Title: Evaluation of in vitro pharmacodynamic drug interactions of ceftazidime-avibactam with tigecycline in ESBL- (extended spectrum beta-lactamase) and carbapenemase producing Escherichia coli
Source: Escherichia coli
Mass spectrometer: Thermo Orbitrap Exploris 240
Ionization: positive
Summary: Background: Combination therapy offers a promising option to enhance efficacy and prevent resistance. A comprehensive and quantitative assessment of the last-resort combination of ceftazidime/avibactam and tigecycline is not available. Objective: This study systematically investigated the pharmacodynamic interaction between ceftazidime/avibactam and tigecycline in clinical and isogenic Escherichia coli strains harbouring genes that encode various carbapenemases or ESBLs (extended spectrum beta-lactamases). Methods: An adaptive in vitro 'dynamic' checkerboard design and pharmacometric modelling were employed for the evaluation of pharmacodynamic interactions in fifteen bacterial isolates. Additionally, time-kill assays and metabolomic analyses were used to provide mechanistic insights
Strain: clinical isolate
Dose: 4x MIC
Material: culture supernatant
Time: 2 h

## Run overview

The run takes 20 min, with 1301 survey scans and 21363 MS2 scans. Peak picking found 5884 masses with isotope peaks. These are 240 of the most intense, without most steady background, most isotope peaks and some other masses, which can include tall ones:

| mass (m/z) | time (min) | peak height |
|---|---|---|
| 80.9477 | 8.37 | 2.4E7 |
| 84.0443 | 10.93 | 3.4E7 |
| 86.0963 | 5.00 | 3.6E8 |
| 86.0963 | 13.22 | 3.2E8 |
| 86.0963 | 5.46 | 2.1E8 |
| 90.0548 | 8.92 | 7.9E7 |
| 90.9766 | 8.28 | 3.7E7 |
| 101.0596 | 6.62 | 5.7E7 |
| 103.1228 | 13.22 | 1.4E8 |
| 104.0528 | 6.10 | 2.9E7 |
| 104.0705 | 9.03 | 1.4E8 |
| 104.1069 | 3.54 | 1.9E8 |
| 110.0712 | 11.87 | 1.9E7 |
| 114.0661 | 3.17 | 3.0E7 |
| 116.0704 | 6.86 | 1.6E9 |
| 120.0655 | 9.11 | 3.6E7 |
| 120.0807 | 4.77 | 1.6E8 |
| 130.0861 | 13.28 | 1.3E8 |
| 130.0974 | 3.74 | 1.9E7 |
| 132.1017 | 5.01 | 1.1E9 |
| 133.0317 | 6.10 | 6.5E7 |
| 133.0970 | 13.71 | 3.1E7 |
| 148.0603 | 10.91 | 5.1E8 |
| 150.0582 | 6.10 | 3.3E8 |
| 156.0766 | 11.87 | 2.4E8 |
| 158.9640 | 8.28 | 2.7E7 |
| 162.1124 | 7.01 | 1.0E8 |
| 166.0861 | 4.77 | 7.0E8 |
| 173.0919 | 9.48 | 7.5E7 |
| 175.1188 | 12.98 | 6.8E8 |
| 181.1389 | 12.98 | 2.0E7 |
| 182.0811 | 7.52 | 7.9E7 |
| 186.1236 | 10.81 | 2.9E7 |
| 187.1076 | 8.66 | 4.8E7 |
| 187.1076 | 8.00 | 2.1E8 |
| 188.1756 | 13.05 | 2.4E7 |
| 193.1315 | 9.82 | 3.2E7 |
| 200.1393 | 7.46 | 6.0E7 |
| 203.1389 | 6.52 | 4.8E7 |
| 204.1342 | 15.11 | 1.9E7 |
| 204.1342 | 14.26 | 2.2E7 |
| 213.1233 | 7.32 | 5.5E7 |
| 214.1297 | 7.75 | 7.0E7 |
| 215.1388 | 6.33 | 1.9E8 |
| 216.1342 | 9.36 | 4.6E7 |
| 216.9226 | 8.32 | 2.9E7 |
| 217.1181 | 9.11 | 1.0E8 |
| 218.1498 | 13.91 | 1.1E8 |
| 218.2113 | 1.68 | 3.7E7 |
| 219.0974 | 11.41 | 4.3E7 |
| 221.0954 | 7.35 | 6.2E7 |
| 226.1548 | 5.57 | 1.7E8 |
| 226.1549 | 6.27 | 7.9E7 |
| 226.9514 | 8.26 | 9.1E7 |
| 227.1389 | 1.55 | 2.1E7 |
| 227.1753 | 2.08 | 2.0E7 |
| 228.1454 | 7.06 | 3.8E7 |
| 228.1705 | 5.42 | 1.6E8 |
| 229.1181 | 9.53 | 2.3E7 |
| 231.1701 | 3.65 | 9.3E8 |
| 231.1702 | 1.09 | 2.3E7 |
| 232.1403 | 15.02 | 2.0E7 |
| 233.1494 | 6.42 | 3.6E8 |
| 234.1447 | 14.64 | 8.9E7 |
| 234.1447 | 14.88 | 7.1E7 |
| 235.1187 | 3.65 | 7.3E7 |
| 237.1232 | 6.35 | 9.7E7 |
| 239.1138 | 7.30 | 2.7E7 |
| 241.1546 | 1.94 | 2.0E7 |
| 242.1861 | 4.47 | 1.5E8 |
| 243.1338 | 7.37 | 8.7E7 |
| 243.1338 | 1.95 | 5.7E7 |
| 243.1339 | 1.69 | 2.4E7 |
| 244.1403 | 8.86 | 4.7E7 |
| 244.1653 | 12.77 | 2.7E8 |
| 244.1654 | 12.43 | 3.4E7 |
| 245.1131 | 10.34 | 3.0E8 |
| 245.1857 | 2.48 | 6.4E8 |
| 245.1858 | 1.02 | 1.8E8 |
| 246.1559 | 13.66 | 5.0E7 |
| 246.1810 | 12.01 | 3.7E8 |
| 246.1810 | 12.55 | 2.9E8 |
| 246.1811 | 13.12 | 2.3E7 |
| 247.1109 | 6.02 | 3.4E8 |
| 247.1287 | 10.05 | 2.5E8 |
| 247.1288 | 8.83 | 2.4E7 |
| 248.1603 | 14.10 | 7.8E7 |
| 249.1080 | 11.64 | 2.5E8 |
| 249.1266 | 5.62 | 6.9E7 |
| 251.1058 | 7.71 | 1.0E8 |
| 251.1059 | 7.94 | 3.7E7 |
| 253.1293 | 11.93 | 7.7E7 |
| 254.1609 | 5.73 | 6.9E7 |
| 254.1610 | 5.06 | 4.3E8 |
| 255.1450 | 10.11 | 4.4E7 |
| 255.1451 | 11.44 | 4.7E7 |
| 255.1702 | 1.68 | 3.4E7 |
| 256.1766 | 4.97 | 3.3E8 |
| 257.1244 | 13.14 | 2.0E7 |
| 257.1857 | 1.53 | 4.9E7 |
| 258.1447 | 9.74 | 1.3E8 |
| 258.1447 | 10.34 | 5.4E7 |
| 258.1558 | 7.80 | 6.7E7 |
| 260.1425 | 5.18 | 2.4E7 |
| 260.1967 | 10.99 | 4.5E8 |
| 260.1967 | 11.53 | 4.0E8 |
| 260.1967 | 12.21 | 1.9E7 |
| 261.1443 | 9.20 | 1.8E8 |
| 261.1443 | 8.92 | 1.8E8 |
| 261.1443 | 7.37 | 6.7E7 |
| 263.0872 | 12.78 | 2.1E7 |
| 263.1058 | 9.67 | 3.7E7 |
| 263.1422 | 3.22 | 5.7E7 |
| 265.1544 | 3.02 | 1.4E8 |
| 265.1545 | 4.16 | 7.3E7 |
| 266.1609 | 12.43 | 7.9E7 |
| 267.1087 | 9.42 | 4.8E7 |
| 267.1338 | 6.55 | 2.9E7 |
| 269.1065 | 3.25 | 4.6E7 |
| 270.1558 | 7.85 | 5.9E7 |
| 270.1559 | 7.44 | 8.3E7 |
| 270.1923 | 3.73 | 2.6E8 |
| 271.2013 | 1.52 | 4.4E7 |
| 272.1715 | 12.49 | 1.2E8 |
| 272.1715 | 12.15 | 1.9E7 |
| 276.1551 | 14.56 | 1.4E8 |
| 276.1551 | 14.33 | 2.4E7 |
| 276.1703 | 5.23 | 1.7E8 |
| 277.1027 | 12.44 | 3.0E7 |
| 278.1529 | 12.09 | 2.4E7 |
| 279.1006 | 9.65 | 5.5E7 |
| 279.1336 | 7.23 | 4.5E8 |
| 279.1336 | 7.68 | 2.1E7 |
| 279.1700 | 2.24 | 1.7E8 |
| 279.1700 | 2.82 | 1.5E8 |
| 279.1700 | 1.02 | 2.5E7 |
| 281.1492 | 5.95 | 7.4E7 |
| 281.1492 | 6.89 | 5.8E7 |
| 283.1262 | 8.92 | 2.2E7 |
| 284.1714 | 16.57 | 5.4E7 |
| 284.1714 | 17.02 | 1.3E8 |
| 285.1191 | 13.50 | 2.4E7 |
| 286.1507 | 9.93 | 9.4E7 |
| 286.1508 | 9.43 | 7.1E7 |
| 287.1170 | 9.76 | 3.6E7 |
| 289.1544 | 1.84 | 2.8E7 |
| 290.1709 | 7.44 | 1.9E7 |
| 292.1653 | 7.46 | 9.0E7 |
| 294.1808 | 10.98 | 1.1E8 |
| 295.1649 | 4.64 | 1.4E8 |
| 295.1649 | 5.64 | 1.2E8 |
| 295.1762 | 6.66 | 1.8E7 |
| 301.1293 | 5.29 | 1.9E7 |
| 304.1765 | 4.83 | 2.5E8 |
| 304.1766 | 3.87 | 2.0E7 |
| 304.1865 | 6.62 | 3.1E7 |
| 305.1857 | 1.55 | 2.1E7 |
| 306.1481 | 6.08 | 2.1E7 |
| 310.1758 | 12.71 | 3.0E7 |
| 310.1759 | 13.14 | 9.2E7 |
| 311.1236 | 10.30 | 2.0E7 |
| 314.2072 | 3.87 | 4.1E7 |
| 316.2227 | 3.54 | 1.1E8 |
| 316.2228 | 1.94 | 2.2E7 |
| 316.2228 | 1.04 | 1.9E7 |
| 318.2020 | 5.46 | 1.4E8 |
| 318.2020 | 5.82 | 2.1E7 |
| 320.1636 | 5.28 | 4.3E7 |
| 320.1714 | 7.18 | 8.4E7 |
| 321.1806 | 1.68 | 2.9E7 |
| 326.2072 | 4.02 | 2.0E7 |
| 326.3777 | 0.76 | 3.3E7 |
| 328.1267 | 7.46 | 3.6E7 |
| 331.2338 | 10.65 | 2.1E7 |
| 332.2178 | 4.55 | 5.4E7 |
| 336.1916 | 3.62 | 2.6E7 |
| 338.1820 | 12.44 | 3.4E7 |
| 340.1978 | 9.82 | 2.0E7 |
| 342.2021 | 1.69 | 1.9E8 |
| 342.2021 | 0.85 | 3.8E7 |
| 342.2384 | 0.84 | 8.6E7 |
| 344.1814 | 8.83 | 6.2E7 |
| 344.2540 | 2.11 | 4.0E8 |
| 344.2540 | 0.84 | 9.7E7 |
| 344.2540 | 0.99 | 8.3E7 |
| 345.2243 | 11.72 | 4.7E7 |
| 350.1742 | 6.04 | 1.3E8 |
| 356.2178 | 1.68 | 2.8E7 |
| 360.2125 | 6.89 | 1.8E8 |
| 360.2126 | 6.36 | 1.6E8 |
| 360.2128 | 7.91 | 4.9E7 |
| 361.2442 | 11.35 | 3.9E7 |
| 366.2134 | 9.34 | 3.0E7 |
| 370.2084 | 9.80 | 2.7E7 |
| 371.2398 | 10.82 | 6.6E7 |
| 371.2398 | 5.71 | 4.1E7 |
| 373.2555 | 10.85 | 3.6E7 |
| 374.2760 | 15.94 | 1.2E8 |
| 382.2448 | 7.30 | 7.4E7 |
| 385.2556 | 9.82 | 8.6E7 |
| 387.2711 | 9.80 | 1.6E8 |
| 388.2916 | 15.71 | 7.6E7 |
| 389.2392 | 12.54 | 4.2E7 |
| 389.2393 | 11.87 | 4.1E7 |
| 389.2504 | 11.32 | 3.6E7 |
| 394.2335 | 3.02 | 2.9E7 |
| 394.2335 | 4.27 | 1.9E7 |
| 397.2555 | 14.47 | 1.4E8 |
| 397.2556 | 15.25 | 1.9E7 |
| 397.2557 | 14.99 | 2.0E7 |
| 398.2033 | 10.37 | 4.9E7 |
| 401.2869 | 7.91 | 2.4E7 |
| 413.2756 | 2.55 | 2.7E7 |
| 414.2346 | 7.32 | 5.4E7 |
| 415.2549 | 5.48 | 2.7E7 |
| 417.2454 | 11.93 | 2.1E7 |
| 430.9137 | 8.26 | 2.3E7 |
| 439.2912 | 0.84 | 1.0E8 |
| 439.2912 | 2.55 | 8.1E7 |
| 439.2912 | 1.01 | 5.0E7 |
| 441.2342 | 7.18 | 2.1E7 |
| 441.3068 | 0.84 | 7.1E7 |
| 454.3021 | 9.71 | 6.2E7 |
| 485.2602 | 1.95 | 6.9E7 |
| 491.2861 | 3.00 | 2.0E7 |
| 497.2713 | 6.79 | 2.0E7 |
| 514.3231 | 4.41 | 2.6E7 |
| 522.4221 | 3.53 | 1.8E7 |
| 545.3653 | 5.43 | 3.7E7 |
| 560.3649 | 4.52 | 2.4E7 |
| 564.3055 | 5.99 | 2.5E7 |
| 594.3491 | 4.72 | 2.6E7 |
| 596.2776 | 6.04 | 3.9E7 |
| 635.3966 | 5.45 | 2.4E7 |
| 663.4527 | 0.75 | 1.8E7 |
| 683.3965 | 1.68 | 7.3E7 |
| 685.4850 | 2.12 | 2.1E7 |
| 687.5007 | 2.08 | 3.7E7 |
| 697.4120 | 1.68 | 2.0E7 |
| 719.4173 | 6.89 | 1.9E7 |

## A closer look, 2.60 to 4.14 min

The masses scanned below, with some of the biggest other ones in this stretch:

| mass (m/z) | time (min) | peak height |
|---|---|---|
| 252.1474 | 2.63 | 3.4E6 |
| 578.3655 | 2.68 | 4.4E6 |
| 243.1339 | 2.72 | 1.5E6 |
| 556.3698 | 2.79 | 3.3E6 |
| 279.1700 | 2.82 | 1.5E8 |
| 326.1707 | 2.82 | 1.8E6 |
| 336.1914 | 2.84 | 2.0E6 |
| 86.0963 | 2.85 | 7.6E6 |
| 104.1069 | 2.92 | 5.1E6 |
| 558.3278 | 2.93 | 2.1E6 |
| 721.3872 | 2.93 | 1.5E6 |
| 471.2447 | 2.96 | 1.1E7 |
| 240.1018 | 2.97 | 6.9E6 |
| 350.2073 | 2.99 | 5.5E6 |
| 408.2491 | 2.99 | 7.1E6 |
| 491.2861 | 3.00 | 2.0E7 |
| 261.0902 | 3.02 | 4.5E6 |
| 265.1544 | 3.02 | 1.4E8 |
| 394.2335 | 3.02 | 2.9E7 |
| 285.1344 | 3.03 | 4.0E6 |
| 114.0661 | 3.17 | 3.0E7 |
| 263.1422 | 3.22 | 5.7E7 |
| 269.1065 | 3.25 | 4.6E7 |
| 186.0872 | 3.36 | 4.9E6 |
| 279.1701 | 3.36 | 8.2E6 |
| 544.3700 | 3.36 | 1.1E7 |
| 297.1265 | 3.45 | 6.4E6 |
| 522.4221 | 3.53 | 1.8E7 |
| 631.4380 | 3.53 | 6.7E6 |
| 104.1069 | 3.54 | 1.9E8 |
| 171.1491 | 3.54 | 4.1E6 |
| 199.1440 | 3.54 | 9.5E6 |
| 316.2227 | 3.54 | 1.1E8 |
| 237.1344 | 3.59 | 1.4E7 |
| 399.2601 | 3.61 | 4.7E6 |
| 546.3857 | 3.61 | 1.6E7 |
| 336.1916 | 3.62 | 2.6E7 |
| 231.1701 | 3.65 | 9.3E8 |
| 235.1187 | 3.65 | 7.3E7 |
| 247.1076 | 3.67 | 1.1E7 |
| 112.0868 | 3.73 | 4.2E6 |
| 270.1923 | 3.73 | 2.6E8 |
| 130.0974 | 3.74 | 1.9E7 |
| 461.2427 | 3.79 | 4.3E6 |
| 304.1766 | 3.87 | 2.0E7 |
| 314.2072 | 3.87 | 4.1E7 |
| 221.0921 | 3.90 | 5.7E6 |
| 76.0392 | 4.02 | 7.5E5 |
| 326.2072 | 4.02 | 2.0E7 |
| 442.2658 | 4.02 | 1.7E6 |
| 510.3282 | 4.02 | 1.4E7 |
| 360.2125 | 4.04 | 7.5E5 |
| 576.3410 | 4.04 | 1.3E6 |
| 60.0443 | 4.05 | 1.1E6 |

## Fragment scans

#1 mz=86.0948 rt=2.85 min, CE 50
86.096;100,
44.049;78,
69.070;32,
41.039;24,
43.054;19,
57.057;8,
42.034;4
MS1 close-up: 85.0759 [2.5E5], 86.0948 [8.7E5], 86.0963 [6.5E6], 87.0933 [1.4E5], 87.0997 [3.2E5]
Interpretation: C5H12N+; most likely C5H11N as [M+H]+. No structure assigned. Estimated probability 0.83.
Candidates for C5H11N [M+H]+, with the chance of each:
  Piperidine, C1CCNCC1, p=0.11
  none of these, p=0.89

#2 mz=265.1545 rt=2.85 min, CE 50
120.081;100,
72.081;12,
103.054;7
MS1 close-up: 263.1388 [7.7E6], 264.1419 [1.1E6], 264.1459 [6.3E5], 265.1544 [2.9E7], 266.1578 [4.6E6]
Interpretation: Likely Phenylalanylvaline, CC(C)C(NC(=O)C(N)Cc1ccccc1)C(=O)O or a close isomer (C14H20N2O3, [M+H]+). Estimated probability 0.79.

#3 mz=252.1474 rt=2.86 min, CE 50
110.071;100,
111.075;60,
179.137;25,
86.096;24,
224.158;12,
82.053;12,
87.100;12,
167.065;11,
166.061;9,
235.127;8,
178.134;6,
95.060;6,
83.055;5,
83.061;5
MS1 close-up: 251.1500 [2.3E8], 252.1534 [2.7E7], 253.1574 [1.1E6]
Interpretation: Fragments with one fitting formula: 110.071 C5H8N3+, 95.060 C5H7N2+, 86.096 C5H12N+. Often a marker: 110.071 (histidine immonium), 86.096 (leucine or isoleucine immonium); isomers are possible. The spectrum may be mixed.

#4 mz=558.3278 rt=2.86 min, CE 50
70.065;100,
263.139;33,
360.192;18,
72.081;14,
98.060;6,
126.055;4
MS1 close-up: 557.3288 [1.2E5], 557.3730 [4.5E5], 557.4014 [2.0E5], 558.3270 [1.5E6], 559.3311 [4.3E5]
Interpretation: Likely CC(C)C(N)C(=O)NC(C(=O)N1CCCC1C(=O)N1CCCC1C(=O)NC(Cc1ccccc1)C(=O)O)C(C)C or a close isomer (C29H43N5O6, [M+H]+). Estimated probability 0.78.

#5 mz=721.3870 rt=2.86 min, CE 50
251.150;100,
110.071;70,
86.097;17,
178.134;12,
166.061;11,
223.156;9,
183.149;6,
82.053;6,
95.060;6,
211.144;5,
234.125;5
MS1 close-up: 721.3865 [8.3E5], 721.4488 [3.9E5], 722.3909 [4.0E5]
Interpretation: Fragments with one fitting formula: 110.071 C5H8N3+, 95.060 C5H7N2+, 86.097 C5H12N+. Often a marker: 110.071 (histidine immonium), 86.097 (leucine or isoleucine immonium); isomers are possible.

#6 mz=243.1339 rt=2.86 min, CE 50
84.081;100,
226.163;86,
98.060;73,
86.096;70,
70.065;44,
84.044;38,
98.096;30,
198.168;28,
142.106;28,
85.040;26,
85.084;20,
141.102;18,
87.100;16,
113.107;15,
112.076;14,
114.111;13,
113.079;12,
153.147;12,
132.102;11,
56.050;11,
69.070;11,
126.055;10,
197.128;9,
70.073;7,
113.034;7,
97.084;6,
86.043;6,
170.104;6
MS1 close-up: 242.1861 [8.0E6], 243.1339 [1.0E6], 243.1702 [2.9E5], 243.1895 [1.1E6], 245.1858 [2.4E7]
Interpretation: C11H19N2O4+; most likely C11H18N2O4 as [M+H]+. No structure assigned. Estimated probability 0.75. The spectrum may be mixed.

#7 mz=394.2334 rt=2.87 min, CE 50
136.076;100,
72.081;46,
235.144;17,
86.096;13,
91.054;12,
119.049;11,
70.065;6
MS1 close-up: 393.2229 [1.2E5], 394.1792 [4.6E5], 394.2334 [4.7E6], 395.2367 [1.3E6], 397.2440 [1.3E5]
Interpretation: Tentatively Tyr-Val-Leu, CC(C)CC(NC(=O)C(NC(=O)C(N)Cc1ccc(O)cc1)C(C)C)C(=O)O or a related isomer (C20H31N3O5, [M+H]+). Estimated probability 0.52.
Candidates for C20H31N3O5 [M+H]+, with the chance of each:
  Tyr-Val-Leu, CC(C)CC(NC(=O)C(NC(=O)C(N)Cc1ccc(O)cc1)C(C)C)C(=O)O, p=0.25
  Tyr-Val-Ile, CCC(C)C(NC(=O)C(NC(=O)C(N)Cc1ccc(O)cc1)C(C)C)C(=O)O, p=0.07
  none of these, p=0.68

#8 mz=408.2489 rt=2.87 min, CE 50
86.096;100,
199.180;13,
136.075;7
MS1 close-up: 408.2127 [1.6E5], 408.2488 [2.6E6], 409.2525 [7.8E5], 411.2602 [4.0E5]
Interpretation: C21H34N3O5+; most likely C21H33N3O5 as [M+H]+. No structure assigned. Estimated probability 1.00.
Candidates for C21H33N3O5 [M+H]+, with the chance of each:
  Leu-Leu-Tyr, CC(C)CC(N)C(=O)NC(CC(C)C)C(=O)NC(Cc1ccc(O)cc1)C(=O)O, p=0.16
  Ile-Leu-Tyr, CCC(C)C(N)C(=O)NC(CC(C)C)C(=O)NC(Cc1ccc(O)cc1)C(=O)O, p=0.09
  Leu-Ile-Tyr, CCC(C)C(NC(=O)C(N)CC(C)C)C(=O)NC(Cc1ccc(O)cc1)C(=O)O, p=0.06
  Ile-Ile-Tyr, CCC(C)C(N)C(=O)NC(C(=O)NC(Cc1ccc(O)cc1)C(=O)O)C(C)CC, p=0.04
  none of these, p=0.65

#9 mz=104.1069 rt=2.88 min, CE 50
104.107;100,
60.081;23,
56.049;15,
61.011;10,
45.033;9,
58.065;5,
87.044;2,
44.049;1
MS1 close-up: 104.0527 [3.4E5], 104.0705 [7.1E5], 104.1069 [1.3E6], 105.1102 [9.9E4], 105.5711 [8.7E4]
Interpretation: Likely Choline, C[N+](C)(C)CCO (C5H14NO, [M]+). Estimated probability 0.89.
Candidates for C5H14NO [M]+, with the chance of each:
  Choline, C[N+](C)(C)CCO, p=0.89
  none of these, p=0.11

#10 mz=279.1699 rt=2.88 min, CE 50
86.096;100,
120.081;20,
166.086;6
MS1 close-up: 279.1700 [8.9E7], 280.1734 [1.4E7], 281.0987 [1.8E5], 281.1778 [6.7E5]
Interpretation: Tentatively H-Leu-Phe-OH, CC(C)CC(N)C(=O)NC(Cc1ccccc1)C(=O)O or a related isomer (C15H22N2O3, [M+H]+). Estimated probability 0.53. Class: Carboxylic acids and derivatives.

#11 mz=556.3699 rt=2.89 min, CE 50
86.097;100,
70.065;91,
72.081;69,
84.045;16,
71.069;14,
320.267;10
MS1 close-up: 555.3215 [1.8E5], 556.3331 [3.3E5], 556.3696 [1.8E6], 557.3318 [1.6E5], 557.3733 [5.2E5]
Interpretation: Ion formula probably C27H50N5O7+. Estimated probability 0.57.

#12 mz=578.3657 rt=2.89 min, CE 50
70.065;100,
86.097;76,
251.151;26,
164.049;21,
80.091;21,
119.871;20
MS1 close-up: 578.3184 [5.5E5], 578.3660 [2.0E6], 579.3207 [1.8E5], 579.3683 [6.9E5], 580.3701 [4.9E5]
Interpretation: Fragments with one fitting formula: 86.097 C5H12N+, 70.065 C4H8N+. Often a marker: 86.097 (leucine or isoleucine immonium), 70.065 (proline immonium); isomers are possible.

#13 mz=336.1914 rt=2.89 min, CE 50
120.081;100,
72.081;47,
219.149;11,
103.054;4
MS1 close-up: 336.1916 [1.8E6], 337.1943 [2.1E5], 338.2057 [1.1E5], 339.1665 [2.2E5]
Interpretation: C17H26N3O4+; most likely C17H25N3O4 as [M+H]+. No structure assigned. Estimated probability 1.00.

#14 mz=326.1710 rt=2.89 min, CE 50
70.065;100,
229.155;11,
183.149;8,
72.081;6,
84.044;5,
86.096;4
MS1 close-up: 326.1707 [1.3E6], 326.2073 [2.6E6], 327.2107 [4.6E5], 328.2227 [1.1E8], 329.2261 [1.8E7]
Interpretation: C15H24N3O5+; most likely C15H23N3O5 as [M+H]+. No structure assigned. Estimated probability 0.77. The spectrum may be mixed.
Candidates for C15H23N3O5 [M+H]+, with the chance of each:
  CC(C)C(NC(=O)C1CCCN1C(=O)C1CCC(=O)N1)C(=O)O (in silico), p=0.10
  none of these, p=0.90

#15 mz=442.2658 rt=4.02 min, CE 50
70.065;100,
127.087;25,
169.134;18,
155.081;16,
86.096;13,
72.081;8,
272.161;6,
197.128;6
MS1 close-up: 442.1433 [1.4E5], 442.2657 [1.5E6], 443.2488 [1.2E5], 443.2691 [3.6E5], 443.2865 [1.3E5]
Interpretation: Tentatively CC(C)CC(N)C(=O)N1CCCC1C(=O)NCC(=O)NC(C(=O)NCC(=O)O)C(C)C or a related isomer (C20H35N5O6, [M+H]+). Estimated probability 0.51.

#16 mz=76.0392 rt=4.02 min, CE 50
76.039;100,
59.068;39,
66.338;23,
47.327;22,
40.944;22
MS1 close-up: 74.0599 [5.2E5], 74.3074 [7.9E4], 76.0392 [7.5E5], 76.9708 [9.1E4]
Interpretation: Ion formula probably C2H6NO2+. This scan alone may not settle the call.

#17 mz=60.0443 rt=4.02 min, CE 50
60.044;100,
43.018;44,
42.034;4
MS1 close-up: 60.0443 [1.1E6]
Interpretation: The ion is C2H6NO+. Estimated probability 1.00.

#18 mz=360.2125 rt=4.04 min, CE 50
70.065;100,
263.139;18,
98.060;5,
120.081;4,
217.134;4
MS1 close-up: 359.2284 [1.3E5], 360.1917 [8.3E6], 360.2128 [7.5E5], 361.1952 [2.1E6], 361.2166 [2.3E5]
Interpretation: C16H30N3O6+; most likely C16H29N3O6 as [M+H]+. No structure assigned. This scan alone may not settle the call. Estimated probability 0.87. The spectrum may be mixed.

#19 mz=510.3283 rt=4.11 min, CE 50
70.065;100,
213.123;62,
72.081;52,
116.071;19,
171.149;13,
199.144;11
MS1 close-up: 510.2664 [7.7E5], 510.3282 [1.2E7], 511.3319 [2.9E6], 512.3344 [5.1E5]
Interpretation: Tentatively CC(C)C(N)C(=O)NC(C(=O)NC(C(=O)N1CCCC1C(=O)N1CCCC1C(=O)O)C(C)C)C(C)C or a related isomer (C25H43N5O6, [M+H]+). Estimated probability 0.53.
Candidates for C25H43N5O6 [M+H]+, with the chance of each:
  CC(C)C(N)C(=O)NC(C(=O)NC(C(=O)N1CCCC1C(=O)N1CCCC1C(=O)O)C(C)C)C(C)C, p=0.47
  none of these, p=0.53

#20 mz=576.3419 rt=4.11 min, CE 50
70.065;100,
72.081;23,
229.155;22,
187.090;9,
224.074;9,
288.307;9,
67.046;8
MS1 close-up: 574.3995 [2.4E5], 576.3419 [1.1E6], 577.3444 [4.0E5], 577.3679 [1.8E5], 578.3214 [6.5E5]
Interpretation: Fragments with one fitting formula: 72.081 C4H10N+, 70.065 C4H8N+. Often a marker: 70.065 (proline immonium); isomers are possible.

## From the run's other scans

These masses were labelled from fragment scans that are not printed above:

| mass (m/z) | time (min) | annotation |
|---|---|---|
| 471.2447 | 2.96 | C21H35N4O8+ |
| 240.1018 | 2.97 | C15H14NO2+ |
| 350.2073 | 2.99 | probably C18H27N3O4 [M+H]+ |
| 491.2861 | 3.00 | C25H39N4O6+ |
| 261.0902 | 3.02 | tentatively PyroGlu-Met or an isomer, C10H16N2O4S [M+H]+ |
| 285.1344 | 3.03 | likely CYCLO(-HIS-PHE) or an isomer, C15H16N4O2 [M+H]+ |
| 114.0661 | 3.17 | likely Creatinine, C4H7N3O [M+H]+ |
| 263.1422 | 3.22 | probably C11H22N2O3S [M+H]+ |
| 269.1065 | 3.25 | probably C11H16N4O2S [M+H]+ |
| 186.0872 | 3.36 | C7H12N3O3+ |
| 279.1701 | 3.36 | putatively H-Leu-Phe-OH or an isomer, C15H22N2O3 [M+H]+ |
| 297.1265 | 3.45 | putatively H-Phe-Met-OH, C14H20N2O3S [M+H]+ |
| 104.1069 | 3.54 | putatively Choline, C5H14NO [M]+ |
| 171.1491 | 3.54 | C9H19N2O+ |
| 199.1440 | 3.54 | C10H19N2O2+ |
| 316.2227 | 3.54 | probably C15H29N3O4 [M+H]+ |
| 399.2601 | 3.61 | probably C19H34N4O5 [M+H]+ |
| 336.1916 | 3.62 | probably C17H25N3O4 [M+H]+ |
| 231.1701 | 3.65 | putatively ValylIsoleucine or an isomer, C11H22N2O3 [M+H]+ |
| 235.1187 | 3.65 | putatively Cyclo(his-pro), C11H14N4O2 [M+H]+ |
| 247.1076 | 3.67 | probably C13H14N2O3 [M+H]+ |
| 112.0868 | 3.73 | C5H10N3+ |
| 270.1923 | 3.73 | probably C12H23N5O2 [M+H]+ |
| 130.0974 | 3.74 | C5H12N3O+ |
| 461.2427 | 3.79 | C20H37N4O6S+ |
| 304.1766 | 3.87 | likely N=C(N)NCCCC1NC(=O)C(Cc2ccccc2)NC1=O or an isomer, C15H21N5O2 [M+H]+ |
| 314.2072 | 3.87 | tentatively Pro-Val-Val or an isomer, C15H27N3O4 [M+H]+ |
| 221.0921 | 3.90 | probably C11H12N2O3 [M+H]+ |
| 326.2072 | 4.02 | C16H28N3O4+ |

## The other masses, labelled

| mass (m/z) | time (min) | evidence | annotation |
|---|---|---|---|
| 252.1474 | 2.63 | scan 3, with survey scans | probably an isotope peak of 251.1500 |
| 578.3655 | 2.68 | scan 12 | unlabelled |
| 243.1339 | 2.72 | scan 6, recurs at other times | probably C11H18N2O4 [M+H]+ (the spectrum may be mixed) (perhaps background, or a peak's tail) |
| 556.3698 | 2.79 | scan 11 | tentatively C27H50N5O7+ |
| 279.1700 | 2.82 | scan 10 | tentatively H-Leu-Phe-OH or an isomer, C15H22N2O3 [M+H]+ |
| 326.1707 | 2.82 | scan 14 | probably C15H23N3O5 [M+H]+ (the spectrum may be mixed) |
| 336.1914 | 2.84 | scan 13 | probably C17H25N3O4 [M+H]+ |
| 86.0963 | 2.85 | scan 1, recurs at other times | probably C5H11N [M+H]+ (perhaps background, or a peak's tail) |
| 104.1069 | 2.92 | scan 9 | likely Choline, C5H14NO [M]+ |
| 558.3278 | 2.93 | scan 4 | likely CC(C)C(N)C(=O)NC(C(=O)N1CCCC1C(=O)N1CCCC1C(=O)NC(Cc1ccccc1)C(=O)O)C(C)C or an isomer, C29H43N5O6 [M+H]+ |
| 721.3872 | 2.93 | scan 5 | unlabelled |
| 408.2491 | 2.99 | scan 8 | probably C21H33N3O5 [M+H]+ |
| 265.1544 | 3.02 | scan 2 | likely Phenylalanylvaline or an isomer, C14H20N2O3 [M+H]+ |
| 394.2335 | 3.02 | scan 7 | tentatively Tyr-Val-Leu or an isomer, C20H31N3O5 [M+H]+ |
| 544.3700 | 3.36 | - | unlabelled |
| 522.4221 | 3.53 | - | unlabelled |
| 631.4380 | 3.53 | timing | probably [2M+H]+ of the molecule that gives 316.2227 (C15H29N3O4) |
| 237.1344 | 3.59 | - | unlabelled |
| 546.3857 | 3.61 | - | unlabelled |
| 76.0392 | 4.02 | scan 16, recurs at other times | tentatively C2H6NO2+ (perhaps background, or a peak's tail) |
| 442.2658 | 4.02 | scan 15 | tentatively CC(C)CC(N)C(=O)N1CCCC1C(=O)NCC(=O)NC(C(=O)NCC(=O)O)C(C)C or an isomer, C20H35N5O6 [M+H]+ |
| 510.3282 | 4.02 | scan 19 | tentatively CC(C)C(N)C(=O)NC(C(=O)NC(C(=O)N1CCCC1C(=O)N1CCCC1C(=O)O)C(C)C)C(C)C or an isomer, C25H43N5O6 [M+H]+ |
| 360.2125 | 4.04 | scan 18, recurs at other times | probably C16H29N3O6 [M+H]+ (the spectrum may be mixed) (perhaps background, or a peak's tail) |
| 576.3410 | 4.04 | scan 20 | unlabelled |
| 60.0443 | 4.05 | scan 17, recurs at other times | C2H6NO+ (perhaps background, or a peak's tail) |

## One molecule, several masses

- At 3.54 min, 2 masses probably come from one molecule, C15H29N3O4: 316.2227 [M+H]+ and 631.4380 [2M+H]+.